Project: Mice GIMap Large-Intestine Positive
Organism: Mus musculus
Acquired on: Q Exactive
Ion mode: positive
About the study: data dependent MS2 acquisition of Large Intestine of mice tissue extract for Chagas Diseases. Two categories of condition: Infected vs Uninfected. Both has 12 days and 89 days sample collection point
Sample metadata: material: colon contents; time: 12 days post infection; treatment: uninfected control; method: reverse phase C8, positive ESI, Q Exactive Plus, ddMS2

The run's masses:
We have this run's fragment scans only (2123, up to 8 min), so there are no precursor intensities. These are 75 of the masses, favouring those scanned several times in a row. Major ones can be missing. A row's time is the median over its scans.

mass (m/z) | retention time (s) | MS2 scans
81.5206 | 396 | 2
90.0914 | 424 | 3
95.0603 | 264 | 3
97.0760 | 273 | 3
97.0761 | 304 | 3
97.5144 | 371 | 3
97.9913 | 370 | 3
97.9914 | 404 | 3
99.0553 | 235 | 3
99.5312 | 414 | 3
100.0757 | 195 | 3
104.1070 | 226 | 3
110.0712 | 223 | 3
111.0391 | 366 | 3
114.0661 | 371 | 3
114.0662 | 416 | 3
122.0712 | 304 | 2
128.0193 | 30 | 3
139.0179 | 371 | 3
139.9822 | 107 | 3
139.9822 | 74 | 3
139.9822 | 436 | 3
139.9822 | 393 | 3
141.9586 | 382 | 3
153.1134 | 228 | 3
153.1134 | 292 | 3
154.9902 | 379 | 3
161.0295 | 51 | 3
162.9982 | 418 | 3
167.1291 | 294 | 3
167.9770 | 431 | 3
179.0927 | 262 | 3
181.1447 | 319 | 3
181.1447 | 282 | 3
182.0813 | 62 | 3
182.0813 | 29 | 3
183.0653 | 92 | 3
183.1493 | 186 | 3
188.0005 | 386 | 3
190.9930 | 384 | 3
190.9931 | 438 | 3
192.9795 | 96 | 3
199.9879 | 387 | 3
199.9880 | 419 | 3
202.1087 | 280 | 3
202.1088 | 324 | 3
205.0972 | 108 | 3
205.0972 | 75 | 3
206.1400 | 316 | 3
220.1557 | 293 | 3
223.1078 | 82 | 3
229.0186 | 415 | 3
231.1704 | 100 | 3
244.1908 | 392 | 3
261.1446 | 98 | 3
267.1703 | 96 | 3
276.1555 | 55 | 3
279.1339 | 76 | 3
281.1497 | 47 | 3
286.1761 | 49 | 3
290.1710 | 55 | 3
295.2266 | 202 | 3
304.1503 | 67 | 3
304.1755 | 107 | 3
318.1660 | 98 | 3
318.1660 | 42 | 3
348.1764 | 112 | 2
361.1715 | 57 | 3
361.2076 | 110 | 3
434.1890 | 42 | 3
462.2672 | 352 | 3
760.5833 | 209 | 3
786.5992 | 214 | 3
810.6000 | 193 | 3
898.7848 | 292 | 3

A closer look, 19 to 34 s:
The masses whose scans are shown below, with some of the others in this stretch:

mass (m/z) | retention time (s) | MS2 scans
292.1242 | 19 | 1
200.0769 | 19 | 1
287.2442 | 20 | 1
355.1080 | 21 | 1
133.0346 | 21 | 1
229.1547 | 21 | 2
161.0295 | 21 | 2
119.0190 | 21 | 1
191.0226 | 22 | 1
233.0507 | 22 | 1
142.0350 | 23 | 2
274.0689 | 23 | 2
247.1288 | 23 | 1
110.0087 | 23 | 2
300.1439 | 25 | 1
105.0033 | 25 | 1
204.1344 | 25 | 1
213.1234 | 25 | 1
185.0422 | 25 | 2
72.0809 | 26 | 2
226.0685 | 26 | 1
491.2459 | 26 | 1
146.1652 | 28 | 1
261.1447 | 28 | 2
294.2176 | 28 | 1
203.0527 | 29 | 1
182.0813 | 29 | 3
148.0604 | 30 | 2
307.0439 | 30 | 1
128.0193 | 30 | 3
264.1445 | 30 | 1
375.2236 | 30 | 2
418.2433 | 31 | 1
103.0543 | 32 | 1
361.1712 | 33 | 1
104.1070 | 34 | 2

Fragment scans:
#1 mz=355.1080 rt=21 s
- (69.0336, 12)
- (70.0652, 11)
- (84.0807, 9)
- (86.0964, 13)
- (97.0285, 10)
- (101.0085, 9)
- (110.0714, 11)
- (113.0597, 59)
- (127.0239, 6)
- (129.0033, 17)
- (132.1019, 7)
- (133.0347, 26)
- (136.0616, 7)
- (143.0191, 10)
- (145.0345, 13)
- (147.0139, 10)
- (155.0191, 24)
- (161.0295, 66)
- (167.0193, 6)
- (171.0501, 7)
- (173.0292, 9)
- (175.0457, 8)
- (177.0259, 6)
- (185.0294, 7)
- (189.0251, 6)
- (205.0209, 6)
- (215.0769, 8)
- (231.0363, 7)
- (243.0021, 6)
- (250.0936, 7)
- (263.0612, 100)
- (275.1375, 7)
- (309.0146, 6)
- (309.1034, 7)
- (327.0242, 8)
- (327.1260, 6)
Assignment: Small ions: 136.0616 C5H6N5+, 132.1019 C6H14NO2+, 113.0597 C6H9O2+, 110.0714 C5H8N3+, 97.0285 C5H5O2+, 86.0964 C5H12N+, 84.0807 C5H10N+, 70.0652 C4H8N+, 69.0336 C4H5O+. No confident formula. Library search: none.

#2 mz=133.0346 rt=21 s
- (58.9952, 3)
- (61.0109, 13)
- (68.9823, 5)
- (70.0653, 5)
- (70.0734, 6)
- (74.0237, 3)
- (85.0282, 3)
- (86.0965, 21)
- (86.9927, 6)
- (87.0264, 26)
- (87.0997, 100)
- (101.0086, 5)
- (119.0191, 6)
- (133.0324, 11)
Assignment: No confident formula. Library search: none.

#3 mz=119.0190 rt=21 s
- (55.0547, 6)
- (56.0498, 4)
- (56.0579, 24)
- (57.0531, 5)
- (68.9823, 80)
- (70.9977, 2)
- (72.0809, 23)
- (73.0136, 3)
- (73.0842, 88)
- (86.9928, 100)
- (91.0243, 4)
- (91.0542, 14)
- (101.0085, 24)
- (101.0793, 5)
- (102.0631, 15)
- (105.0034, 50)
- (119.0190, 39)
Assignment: Mass differences fit H2O to 101.0085, CH4O to 86.9928. No confident formula. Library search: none.

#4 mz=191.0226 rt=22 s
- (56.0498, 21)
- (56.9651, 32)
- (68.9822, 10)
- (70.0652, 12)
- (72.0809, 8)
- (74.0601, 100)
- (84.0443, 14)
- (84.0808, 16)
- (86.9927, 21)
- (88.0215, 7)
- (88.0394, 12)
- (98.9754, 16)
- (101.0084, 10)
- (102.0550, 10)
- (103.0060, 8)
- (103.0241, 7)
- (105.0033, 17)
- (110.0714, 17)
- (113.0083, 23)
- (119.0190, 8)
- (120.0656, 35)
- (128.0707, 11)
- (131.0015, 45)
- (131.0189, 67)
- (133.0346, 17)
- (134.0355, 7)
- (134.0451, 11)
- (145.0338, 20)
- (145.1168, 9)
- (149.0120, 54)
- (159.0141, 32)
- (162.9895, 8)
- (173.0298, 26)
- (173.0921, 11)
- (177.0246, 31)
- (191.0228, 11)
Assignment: Mass differences fit C2H2O to 149.0120, C2H4O2 to 131.0015. Small ions: 102.0550 C4H8NO2+, 88.0394 C3H6NO2+, 84.0443 C4H6NO+, 74.0601 C3H8NO+, 70.0652 C4H8N+, 56.0498 C3H6N+. No confident formula. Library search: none.

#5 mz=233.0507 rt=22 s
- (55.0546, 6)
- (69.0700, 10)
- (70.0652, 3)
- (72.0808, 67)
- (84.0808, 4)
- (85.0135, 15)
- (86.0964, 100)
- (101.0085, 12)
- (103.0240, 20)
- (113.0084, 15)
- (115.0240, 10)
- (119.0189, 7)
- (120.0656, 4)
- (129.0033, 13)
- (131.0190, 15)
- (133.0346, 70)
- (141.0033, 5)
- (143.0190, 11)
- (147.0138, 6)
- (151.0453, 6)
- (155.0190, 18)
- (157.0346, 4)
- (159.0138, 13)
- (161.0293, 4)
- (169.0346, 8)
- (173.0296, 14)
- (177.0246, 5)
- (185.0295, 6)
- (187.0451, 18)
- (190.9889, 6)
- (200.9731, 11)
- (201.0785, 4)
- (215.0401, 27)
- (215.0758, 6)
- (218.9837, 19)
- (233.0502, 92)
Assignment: Mass differences fit H2O to 215.0401, CH2O2 to 187.0451, C2H4O2 to 173.0296, C5H8O4 to 101.0085. No confident formula. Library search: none.

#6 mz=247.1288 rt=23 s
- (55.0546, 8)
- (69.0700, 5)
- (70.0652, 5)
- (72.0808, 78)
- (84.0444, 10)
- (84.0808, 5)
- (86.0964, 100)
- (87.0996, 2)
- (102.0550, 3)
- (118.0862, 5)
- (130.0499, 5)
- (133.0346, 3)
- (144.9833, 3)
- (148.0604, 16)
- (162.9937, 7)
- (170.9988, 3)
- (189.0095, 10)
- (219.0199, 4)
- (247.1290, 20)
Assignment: [M+H]+ of C10H18N2O5; probably Val-Glu, CC(C)C(N)C(=O)NC(CCC(=O)O)C(=O)O or a near isomer. Confidence 0.71. Class: Carboxylic acids and derivatives.
Annotated peaks:
  55.0546 C4H7+
  69.0700 C5H9+
  70.0652 C4H8N+
  72.0808 C4H10N+
  84.0444 C4H6NO+
  84.0808 C5H10N+
  86.0964 C5H12N+
  118.0862 C5H12NO2+
  130.0499 C5H8NO3+
  148.0604 C5H10NO4+ (C5H9NO lost)
  247.1290 precursor

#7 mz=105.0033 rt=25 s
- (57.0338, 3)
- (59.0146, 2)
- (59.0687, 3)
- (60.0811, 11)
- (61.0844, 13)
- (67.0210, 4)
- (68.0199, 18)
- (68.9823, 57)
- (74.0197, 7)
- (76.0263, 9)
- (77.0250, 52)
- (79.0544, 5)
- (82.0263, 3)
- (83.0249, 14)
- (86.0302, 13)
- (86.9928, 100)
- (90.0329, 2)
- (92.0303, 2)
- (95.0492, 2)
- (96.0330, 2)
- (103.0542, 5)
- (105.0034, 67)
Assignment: Mass differences fit H2O to 86.9928, 2 H2O to 68.9823. No confident formula. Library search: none.

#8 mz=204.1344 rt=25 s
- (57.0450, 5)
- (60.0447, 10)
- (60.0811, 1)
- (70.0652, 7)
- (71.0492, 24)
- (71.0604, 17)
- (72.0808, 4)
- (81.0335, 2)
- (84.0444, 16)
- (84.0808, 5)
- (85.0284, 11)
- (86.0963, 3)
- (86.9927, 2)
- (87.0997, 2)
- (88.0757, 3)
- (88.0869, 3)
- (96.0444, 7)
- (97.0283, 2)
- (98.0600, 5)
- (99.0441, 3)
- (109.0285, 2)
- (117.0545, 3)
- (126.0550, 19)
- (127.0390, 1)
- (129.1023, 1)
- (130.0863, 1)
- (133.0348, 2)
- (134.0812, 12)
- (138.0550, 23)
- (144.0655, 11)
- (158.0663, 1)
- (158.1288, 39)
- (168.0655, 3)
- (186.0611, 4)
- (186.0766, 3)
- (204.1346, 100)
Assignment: Ion C8H18N3O3+, likely [M+H]+ of C8H17N3O3; structure open. Confidence 0.86.
Annotated peaks:
  57.0450 C2H5N2+
  60.0447 C2H6NO+
  70.0652 C4H8N+
  71.0492 C4H7O+
  71.0604 C3H7N2+
  72.0808 C4H10N+
  81.0335 C5H5O+
  84.0444 C4H6NO+
  84.0808 C5H10N+
  85.0284 C4H5O2+
  86.0963 C5H12N+
  88.0757 C4H10NO+
  88.0869 C3H10N3+
  96.0444 C5H6NO+
  97.0283 C5H5O2+
  98.0600 C5H8NO+
  99.0441 C5H7O2+
  109.0285 C6H5O2+
  117.0545 C5H9O3+ (C3H9N3 lost)
  126.0550 C6H8NO2+
  134.0812 C5H12NO3+ (C3H6N2 lost)
  144.0655 C6H10NO3+ (C2H8N2 lost)
  158.1288 C7H16N3O+ (CH2O2 lost)
  204.1346 precursor
Candidates for C8H17N3O3 [M+H]+, with the chance of each:
  CN=C(NC)NCCCC(O)C(=O)O (in silico), p=0.15
  something else, p=0.85

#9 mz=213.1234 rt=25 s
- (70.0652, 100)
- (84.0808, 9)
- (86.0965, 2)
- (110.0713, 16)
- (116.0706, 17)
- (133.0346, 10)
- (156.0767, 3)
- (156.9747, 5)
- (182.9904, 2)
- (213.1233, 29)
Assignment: [M+H]+ of C10H16N2O3; a weak lead is Pro-Pro, O=C(O)C1CCCN1C(=O)C1CCCN1 or something close to it. Confidence 0.58. Class: Carboxylic acids and derivatives.
Annotated peaks:
  70.0652 C4H8N+
  84.0808 C5H10N+
  116.0706 C5H10NO2+ (C5H7NO lost)
  213.1233 precursor

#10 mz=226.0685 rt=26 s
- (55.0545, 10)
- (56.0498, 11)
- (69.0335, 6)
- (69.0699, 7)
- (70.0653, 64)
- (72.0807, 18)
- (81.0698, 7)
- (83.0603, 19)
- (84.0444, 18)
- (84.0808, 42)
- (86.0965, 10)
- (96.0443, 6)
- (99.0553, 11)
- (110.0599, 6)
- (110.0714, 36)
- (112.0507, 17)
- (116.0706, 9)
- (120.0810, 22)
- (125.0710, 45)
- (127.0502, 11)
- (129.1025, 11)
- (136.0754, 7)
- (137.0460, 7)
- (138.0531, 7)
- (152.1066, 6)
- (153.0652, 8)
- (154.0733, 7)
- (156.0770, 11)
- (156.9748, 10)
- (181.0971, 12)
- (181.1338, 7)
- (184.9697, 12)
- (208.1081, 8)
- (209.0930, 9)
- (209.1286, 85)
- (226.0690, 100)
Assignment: Ion formula probably C8H13NNaO5+.

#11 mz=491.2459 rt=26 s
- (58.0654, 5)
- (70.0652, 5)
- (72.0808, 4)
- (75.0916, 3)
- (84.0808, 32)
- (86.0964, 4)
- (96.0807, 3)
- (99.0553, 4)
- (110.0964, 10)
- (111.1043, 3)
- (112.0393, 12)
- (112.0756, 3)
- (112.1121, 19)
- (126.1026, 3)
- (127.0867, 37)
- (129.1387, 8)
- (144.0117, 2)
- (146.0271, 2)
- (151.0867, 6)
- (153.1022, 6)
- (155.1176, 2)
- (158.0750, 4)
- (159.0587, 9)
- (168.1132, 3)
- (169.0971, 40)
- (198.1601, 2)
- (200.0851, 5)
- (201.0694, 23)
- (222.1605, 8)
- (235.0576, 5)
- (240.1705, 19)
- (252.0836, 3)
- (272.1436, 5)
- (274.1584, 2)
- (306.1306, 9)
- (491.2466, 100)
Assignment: Small ions: 169.0971 C8H13N2O2+, 168.1132 C8H14N3O+, 155.1176 C8H15N2O+, 153.1022 C8H13N2O+, 151.0867 C8H11N2O+, 129.1387 C7H17N2+, 127.0867 C6H11N2O+, 126.1026 C6H12N3+, 112.1121 C7H14N+, 112.0756 C6H10NO+, 112.0393 C5H6NO2+, 110.0964 C7H12N+, 99.0553 C4H7N2O+, 96.0807 C6H10N+, 86.0964 C5H12N+, 84.0808 C5H10N+, 75.0916 C3H11N2+, 72.0808 C4H10N+, 70.0652 C4H8N+, 58.0654 C3H8N+. Often a marker: 84.0808 (lysine or pipecolate immonium); isomers are possible. No confident formula. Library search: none.

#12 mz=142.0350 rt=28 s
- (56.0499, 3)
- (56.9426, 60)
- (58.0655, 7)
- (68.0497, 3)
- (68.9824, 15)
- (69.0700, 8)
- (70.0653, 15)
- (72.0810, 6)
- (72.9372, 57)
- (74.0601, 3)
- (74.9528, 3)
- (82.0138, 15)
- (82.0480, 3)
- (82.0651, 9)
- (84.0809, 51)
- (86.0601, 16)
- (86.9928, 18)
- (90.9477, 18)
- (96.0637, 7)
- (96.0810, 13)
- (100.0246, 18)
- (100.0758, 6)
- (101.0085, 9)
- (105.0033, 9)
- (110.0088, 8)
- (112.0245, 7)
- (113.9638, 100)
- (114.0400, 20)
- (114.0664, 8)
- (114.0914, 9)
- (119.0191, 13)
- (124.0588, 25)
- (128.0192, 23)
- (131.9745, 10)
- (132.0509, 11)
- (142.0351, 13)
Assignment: Mass differences fit CO to 114.0400, C2H2O to 100.0246, C2H4O2 to 82.0138. No confident formula. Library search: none.

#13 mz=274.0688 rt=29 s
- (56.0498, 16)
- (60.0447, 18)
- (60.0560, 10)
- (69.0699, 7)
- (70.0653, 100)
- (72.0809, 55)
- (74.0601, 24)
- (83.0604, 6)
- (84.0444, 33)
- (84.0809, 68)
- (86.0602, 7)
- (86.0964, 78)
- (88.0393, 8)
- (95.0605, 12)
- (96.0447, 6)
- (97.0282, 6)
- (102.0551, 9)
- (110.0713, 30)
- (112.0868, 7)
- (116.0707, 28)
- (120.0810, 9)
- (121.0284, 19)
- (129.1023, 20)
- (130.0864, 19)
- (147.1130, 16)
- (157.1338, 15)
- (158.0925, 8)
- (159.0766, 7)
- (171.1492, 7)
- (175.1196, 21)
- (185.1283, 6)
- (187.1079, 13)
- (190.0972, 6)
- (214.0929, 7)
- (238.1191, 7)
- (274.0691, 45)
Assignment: Ion formula probably C9H17KNO6+. This ion alone may not settle the call. Confidence 0.58.
Annotated peaks:
  56.0498 C3H6N+
  60.0447 C2H6NO+
  69.0699 C5H9+
  70.0653 C4H8N+
  72.0809 C4H10N+
  74.0601 C3H8NO+
  84.0444 C4H6NO+
  84.0809 C5H10N+
  86.0602 C4H8NO+
  86.0964 C5H12N+
  88.0393 C3H6NO2+
  96.0447 C5H6NO+
  97.0282 C5H5O2+
  102.0551 C4H8NO2+
  116.0707 C5H10NO2+
  120.0810 C8H10N+
  121.0284 C7H5O2+
  130.0864 C6H12NO2+
  274.0691 precursor

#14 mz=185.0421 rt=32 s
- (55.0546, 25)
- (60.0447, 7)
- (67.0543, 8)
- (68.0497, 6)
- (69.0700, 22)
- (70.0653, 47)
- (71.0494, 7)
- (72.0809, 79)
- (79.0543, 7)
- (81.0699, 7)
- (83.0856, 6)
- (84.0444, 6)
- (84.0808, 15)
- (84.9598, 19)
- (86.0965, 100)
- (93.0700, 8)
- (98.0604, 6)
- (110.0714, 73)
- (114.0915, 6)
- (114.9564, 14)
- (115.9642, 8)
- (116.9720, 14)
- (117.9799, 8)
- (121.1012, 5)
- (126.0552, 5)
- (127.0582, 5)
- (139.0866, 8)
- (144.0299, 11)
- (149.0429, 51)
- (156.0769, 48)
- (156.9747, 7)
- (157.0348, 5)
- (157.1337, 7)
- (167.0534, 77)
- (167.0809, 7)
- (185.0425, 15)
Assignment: Small ions: 71.0494 C4H7O+, 55.0546 C4H7+. No confident formula. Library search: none.

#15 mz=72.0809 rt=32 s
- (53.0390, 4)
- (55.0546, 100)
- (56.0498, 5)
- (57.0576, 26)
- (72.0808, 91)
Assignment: Ion formula C4H10N+; adduct and structure open. Possibly formed in the source. Confidence 1.00.
Annotated peaks:
  55.0546 C4H7+ (NH3 lost)
  56.0498 C3H6N+ (CH4 lost)
  72.0808 precursor

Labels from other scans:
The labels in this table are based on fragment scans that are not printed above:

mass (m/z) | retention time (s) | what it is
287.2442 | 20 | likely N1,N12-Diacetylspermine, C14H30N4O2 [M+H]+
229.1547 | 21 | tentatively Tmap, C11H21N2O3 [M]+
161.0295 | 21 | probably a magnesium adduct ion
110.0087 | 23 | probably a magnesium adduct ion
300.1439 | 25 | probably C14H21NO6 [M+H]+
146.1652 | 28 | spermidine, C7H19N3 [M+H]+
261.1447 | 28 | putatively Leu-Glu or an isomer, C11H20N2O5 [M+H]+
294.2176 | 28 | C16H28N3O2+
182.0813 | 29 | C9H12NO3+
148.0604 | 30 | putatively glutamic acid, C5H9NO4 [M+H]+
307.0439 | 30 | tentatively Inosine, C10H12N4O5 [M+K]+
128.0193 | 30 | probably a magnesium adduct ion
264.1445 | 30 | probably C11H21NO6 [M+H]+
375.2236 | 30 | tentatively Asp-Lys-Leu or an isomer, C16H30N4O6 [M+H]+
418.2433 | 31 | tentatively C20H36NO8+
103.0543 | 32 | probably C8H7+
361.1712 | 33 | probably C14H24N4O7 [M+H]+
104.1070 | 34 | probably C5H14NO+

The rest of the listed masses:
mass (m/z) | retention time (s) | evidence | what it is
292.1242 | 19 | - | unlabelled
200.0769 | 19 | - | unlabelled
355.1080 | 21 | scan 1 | unlabelled
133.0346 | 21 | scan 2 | unlabelled
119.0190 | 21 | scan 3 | unlabelled
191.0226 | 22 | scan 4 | unlabelled
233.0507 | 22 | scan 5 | unlabelled
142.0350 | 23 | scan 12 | unlabelled
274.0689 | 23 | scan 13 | tentatively C9H17KNO6+
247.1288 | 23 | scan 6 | likely Val-Glu or an isomer, C10H18N2O5 [M+H]+
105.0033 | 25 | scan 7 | unlabelled
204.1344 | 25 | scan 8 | probably C8H17N3O3 [M+H]+
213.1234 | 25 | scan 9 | tentatively Pro-Pro or an isomer, C10H16N2O3 [M+H]+
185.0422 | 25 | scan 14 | unlabelled
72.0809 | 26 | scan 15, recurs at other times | C4H10N+ (perhaps background, or a peak's tail)
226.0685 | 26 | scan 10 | tentatively C8H13NNaO5+
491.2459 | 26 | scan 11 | unlabelled
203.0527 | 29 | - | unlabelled